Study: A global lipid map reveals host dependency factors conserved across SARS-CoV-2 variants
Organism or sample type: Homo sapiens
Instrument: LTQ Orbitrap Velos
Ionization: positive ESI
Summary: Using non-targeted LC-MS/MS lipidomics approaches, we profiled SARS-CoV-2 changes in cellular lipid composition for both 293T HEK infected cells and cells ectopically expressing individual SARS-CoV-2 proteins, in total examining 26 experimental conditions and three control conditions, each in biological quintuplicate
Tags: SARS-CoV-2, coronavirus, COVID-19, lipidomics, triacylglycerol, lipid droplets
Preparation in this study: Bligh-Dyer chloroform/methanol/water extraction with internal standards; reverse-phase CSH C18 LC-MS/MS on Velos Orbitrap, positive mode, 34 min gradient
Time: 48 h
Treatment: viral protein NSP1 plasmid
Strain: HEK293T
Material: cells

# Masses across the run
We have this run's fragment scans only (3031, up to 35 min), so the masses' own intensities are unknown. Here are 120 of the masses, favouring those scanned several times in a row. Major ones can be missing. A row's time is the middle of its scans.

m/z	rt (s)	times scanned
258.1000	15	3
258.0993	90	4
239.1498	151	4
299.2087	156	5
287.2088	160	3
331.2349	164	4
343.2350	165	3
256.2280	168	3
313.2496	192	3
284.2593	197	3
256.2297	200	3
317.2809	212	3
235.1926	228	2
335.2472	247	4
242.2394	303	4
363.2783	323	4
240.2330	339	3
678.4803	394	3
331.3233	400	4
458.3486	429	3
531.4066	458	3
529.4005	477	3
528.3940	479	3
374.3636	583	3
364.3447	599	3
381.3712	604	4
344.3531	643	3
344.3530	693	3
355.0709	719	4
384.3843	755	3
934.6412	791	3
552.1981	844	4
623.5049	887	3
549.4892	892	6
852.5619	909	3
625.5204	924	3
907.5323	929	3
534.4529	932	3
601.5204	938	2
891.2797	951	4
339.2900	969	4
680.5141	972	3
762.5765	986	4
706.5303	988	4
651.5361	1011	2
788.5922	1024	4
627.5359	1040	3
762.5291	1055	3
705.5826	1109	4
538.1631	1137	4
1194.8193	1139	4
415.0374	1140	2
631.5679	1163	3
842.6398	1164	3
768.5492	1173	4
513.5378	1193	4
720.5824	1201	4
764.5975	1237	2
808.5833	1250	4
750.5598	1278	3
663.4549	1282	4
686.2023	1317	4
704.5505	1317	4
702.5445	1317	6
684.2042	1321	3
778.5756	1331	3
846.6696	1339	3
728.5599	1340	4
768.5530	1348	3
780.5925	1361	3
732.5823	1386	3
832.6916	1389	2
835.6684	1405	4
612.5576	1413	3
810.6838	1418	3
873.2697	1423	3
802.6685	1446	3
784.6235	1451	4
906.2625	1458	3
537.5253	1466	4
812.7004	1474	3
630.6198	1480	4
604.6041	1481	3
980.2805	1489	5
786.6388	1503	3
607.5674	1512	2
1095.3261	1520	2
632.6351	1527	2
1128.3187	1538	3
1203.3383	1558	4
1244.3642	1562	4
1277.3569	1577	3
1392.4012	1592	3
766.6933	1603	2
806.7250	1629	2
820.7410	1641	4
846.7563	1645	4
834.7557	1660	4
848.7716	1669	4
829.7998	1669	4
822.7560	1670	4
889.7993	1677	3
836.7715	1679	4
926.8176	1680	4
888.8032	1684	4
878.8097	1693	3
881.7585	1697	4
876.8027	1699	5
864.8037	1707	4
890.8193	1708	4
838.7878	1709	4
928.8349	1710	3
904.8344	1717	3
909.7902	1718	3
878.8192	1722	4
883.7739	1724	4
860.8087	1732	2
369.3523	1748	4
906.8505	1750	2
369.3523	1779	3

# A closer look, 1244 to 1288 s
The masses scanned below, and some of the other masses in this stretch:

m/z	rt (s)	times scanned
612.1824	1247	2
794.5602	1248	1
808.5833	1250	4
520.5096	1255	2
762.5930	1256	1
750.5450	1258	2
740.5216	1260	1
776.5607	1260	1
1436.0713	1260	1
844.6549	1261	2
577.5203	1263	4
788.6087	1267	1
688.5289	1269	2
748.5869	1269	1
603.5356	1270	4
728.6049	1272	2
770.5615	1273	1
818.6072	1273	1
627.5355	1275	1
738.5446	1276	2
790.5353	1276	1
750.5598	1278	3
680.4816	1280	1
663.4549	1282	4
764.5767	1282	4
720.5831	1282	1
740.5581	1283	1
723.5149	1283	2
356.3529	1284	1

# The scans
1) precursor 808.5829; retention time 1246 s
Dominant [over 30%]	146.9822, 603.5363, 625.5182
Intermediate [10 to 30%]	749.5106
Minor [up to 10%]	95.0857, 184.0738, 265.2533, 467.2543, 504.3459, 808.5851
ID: A weak lead: PC 36:2, C44H84NO8P, [M+Na]+. A better scan would help confirm this. (p = 0.65).
Peak formulas, by exact mass: 808.5851: C44H84NNaO8P+ (precursor) | 749.5106: C41H75NaO8P+ (C3H9N lost) | 603.5363: C39H71O4+ | 467.2543: C23H41NaO6P+ | 265.2533: C18H33O+ | 146.9822: C2H5NaO4P+

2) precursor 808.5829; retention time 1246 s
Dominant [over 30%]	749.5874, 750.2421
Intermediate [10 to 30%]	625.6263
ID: The ion is C44H84NNaO8P+. A better scan would help confirm this.

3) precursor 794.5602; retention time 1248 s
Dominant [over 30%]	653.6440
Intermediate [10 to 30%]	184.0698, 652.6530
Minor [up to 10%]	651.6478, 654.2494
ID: Tentative composition C45H79NO8P+. What was isolated is the M+2 isotope of that ion.

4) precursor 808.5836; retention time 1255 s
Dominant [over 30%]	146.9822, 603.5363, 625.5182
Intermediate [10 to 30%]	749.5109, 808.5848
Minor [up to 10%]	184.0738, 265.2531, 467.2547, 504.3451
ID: A weak lead: PC 36:2, C44H84NO8P, [M+Na]+. A better scan would help confirm this. (p = 0.67).
Peak formulas, by exact mass: 808.5848: C44H84NNaO8P+ (precursor) | 749.5109: C41H75NaO8P+ (C3H9N lost) | 603.5363: C39H71O4+ | 467.2547: C23H41NaO6P+ | 146.9822: C2H5NaO4P+

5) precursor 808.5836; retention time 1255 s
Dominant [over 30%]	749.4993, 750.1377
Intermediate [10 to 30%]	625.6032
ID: Tentative composition C44H84NNaO8P+. A better scan would help confirm this.

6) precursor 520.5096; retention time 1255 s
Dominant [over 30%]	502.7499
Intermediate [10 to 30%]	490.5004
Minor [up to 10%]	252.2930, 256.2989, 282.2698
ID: Likely inorganic or metal-containing ion. (p = 0.80)

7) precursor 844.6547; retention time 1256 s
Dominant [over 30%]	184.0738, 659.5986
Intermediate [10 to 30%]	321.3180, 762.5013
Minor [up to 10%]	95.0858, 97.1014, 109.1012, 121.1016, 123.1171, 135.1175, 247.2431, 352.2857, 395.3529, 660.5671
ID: Low-mass fragments fit 135.1175 C10H15+, 123.1171 C9H15+, 109.1012 C8H13+, 97.1014 C7H13+, 95.0858 C7H11+. Formula: undetermined. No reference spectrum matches.

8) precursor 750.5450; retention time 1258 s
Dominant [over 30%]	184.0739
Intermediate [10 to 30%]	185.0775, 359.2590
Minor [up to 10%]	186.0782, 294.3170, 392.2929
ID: Tentative composition C43H77NO7P+. (p = 0.82).
Peak formulas, by exact mass: 359.2590: C23H35O3+ | 184.0739: C5H15NO4P+

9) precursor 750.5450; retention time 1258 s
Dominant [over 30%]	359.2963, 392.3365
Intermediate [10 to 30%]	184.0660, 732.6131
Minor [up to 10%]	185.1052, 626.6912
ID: Tentative composition C43H77NO7P+.

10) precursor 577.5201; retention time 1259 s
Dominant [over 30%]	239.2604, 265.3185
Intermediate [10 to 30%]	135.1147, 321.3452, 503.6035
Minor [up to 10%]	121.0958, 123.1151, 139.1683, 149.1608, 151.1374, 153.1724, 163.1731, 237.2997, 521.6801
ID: The ion is C37H69O4+. A better scan would help confirm this. Much of the strong signal is not assigned to this ion.

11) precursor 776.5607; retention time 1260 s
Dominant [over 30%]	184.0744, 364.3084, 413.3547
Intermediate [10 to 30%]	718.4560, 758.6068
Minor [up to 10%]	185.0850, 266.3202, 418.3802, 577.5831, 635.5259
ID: Tentative composition C45H79NO7P+. A better scan would help confirm this.

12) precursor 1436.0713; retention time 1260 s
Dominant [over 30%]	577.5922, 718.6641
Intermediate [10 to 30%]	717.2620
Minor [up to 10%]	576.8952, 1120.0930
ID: Tentative composition C78H153N2O16P2+. Another ion of the same compound would help confirm this. Much of the strong signal is not assigned to this ion.

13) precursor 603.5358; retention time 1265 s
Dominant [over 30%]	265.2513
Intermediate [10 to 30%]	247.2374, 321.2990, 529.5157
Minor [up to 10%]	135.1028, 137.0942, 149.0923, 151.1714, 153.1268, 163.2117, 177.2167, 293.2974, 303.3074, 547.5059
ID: Tentative composition C39H71O4+.

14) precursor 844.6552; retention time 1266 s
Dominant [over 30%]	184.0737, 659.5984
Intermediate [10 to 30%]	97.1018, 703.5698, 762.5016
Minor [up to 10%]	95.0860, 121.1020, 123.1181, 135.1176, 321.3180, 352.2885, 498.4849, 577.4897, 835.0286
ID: Low-mass fragments fit 135.1176 C10H15+, 97.1018 C7H13+, 95.0860 C7H11+. Formula: undetermined. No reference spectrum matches.

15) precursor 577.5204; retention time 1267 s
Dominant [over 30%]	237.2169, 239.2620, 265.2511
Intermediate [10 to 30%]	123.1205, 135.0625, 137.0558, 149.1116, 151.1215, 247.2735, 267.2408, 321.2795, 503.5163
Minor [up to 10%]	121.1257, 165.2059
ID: Tentative composition C37H69O4+. Much of the strong signal is not assigned to this ion.

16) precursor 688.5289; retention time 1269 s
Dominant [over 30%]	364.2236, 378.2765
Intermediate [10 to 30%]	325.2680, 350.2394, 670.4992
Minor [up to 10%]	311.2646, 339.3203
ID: Tentative composition C38H75NO7P+. A better scan would help confirm this.

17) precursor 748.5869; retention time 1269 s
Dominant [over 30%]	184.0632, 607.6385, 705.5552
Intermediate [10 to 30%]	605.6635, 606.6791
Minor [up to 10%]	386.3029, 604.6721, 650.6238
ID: Tentative composition C41H83NO8P+. A better scan would help confirm this.

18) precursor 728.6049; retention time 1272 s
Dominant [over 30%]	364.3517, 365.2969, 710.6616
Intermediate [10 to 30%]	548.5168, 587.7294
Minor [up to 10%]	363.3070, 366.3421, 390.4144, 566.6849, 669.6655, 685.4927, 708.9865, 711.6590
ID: Tentative composition C42H82NO8+. A better scan would help confirm this. Much of the strong signal is not assigned to this ion.

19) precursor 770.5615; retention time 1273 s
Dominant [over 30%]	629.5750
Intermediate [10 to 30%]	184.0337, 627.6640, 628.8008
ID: Tentative composition C43H79NO8P+.

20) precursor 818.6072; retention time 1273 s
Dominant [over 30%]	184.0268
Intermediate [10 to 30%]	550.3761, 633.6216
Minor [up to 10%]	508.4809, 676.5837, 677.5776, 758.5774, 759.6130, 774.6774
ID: Tentative composition C48H85NO7P+. A better scan would help confirm this.

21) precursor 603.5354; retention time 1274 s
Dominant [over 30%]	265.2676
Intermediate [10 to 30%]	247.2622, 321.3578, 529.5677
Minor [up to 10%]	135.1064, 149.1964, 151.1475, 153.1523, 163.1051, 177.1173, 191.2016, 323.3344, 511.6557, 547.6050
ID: Tentative composition C39H71O4+. Much of the strong signal is not assigned to this ion.

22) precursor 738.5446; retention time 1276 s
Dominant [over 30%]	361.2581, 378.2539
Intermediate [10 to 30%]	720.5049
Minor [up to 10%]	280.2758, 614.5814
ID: A weak lead: PC 34:3, C42H78NO8P, [M+H-H2O]+. (p = 0.51)

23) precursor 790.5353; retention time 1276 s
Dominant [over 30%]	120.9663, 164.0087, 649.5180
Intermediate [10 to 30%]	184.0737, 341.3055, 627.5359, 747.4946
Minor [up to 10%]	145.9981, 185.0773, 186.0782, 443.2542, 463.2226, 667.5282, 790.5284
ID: Tentative composition C43H78NNaO8P+. (p = 0.80). Class: Glycerophospholipids. A better scan would help confirm this.
Peak formulas, by exact mass: 790.5284: C43H78NNaO8P+ (precursor) | 747.4946: C41H73NaO8P+ (C2H5N lost) | 649.5180: C41H70NaO4+ | 627.5359: C41H71O4+ | 463.2226: C23H37NaO6P+ | 443.2542: C21H41NaO6P+ | 341.3055: C21H41O3+ | 164.0087: C2H8NNaO4P+

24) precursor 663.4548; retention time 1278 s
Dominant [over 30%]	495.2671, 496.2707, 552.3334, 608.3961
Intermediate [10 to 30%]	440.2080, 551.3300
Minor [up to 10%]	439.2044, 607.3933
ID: Likely Tris(2,4-di-tert-butylphenyl)phosphate, CC(C)(C)c1ccc(OP(=O)(Oc2ccc(C(C)(C)C)cc2C(C)(C)C)Oc2ccc(C(C)(C)C)cc2C(C)(C)C)c(C(C)(C)C)c1 (C42H63O4P, [M+H]+).

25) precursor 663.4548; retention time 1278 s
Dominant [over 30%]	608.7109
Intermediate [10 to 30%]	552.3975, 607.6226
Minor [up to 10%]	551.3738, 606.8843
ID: The ion is C42H64O4P+. A better scan would help confirm this. Much of the strong signal is not assigned to this ion.

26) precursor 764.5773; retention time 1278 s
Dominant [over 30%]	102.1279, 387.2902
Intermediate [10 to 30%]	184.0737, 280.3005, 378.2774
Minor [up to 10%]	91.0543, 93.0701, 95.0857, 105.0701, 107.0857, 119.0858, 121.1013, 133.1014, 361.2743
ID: Low-mass fragments fit 119.0858 C9H11+, 102.1279 C6H16N+, 95.0857 C7H11+, 93.0701 C7H9+. Formula: undetermined. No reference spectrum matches.

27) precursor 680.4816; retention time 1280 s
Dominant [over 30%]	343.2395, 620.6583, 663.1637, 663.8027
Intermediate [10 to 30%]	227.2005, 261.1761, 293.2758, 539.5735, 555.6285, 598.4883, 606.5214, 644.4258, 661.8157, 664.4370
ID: Tentative composition C42H67NO4P+. Another ion of the same compound would help confirm this. Much of the strong signal is not assigned to this ion.

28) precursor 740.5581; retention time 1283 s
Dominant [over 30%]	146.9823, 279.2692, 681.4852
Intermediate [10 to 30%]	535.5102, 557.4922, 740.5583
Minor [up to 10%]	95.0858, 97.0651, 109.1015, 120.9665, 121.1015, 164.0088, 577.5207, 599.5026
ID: Ion C40H80NNaO7P+, likely [M+Na]+ of C40H80NO7P; structure open. (p = 0.88).
Peak formulas, by exact mass: 740.5583: C40H80NNaO7P+ (precursor) | 681.4852: C37H71NaO7P+ (C3H9N lost) | 577.5207: C37H69O4+ | 535.5102: C35H67O3+ | 279.2692: C19H35O+ | 164.0088: C2H8NNaO4P+ | 146.9823: C2H5NaO4P+ | 121.1015: C9H13+ | 109.1015: C8H13+ | 97.0651: C6H9O+ | 95.0858: C7H11+

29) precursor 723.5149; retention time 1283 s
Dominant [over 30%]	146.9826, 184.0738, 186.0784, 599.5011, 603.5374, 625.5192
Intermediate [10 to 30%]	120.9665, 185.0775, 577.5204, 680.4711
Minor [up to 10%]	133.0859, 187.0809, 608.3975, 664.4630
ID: Low-mass fragments fit 133.0859 C6H13O3+. Formula: undetermined. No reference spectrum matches.

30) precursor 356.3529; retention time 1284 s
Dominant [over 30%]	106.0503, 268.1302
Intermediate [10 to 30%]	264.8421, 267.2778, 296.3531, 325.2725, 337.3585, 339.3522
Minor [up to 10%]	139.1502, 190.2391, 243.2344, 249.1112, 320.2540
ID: The ion is C22H46NO2+. Much of the strong signal is not assigned to this ion.

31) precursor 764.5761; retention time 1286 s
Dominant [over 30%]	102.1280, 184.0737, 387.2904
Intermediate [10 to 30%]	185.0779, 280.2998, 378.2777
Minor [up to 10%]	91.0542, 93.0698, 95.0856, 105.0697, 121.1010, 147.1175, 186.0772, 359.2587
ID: Low-mass fragments fit 121.1010 C9H13+, 102.1280 C6H16N+, 93.0698 C7H9+, 91.0542 C7H7+. Formula: undetermined. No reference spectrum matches.

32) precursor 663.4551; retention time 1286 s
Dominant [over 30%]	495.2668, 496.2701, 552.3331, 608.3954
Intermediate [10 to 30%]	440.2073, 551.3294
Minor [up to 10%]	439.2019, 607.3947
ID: Likely Tris(2,4-di-tert-butylphenyl)phosphate, CC(C)(C)c1ccc(OP(=O)(Oc2ccc(C(C)(C)C)cc2C(C)(C)C)Oc2ccc(C(C)(C)C)cc2C(C)(C)C)c(C(C)(C)C)c1 (C42H63O4P, [M+H]+).

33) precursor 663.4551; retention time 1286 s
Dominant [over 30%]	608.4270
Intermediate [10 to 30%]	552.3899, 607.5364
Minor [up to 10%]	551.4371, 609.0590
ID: The ion is C42H64O4P+. A better scan would help confirm this.

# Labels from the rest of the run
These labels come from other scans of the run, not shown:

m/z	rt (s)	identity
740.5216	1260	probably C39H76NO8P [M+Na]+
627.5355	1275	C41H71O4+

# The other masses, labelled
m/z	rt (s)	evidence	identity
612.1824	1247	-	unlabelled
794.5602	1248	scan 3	perhaps an isotope peak of C45H79NO8P+
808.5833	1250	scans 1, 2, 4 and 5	tentatively PC 36:2, C44H84NO8P [M+Na]+
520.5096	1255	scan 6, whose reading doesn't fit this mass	unlabelled
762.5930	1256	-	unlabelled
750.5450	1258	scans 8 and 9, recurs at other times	tentatively C43H77NO7P+ (perhaps background, or a peak's tail)
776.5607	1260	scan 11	tentatively C45H79NO7P+
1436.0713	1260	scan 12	tentatively C78H153N2O16P2+ (the spectrum may be mixed)
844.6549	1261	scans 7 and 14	unlabelled
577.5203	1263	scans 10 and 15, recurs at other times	probably C37H69O4+ (the spectrum may be mixed) (perhaps background, or a peak's tail)
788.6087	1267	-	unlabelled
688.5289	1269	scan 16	tentatively C38H75NO7P+
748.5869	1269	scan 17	tentatively C41H83NO8P+
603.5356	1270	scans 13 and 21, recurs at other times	tentatively C39H71O4+ (perhaps background, or a peak's tail)
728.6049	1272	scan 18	tentatively C42H82NO8+ (the spectrum may be mixed)
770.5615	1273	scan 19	perhaps an isotope peak of C43H79NO8P+
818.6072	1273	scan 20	tentatively C48H85NO7P+
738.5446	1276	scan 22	tentatively PC 34:3, C42H78NO8P [M+H-H2O]+
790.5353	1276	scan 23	tentatively C43H78NNaO8P+
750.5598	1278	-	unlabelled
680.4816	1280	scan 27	tentatively C42H67NO4P+ (the spectrum may be mixed)
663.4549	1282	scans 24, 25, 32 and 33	likely Tris(2,4-di-tert-butylphenyl)phosphate, C42H63O4P [M+H]+, usually a lab contaminant
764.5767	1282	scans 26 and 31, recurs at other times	unlabelled (perhaps background, or a peak's tail)
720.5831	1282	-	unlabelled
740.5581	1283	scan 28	probably C40H80NO7P [M+Na]+
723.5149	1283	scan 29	unlabelled
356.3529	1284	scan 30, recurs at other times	probably C22H46NO2+ (the spectrum may be mixed) (perhaps background, or a peak's tail)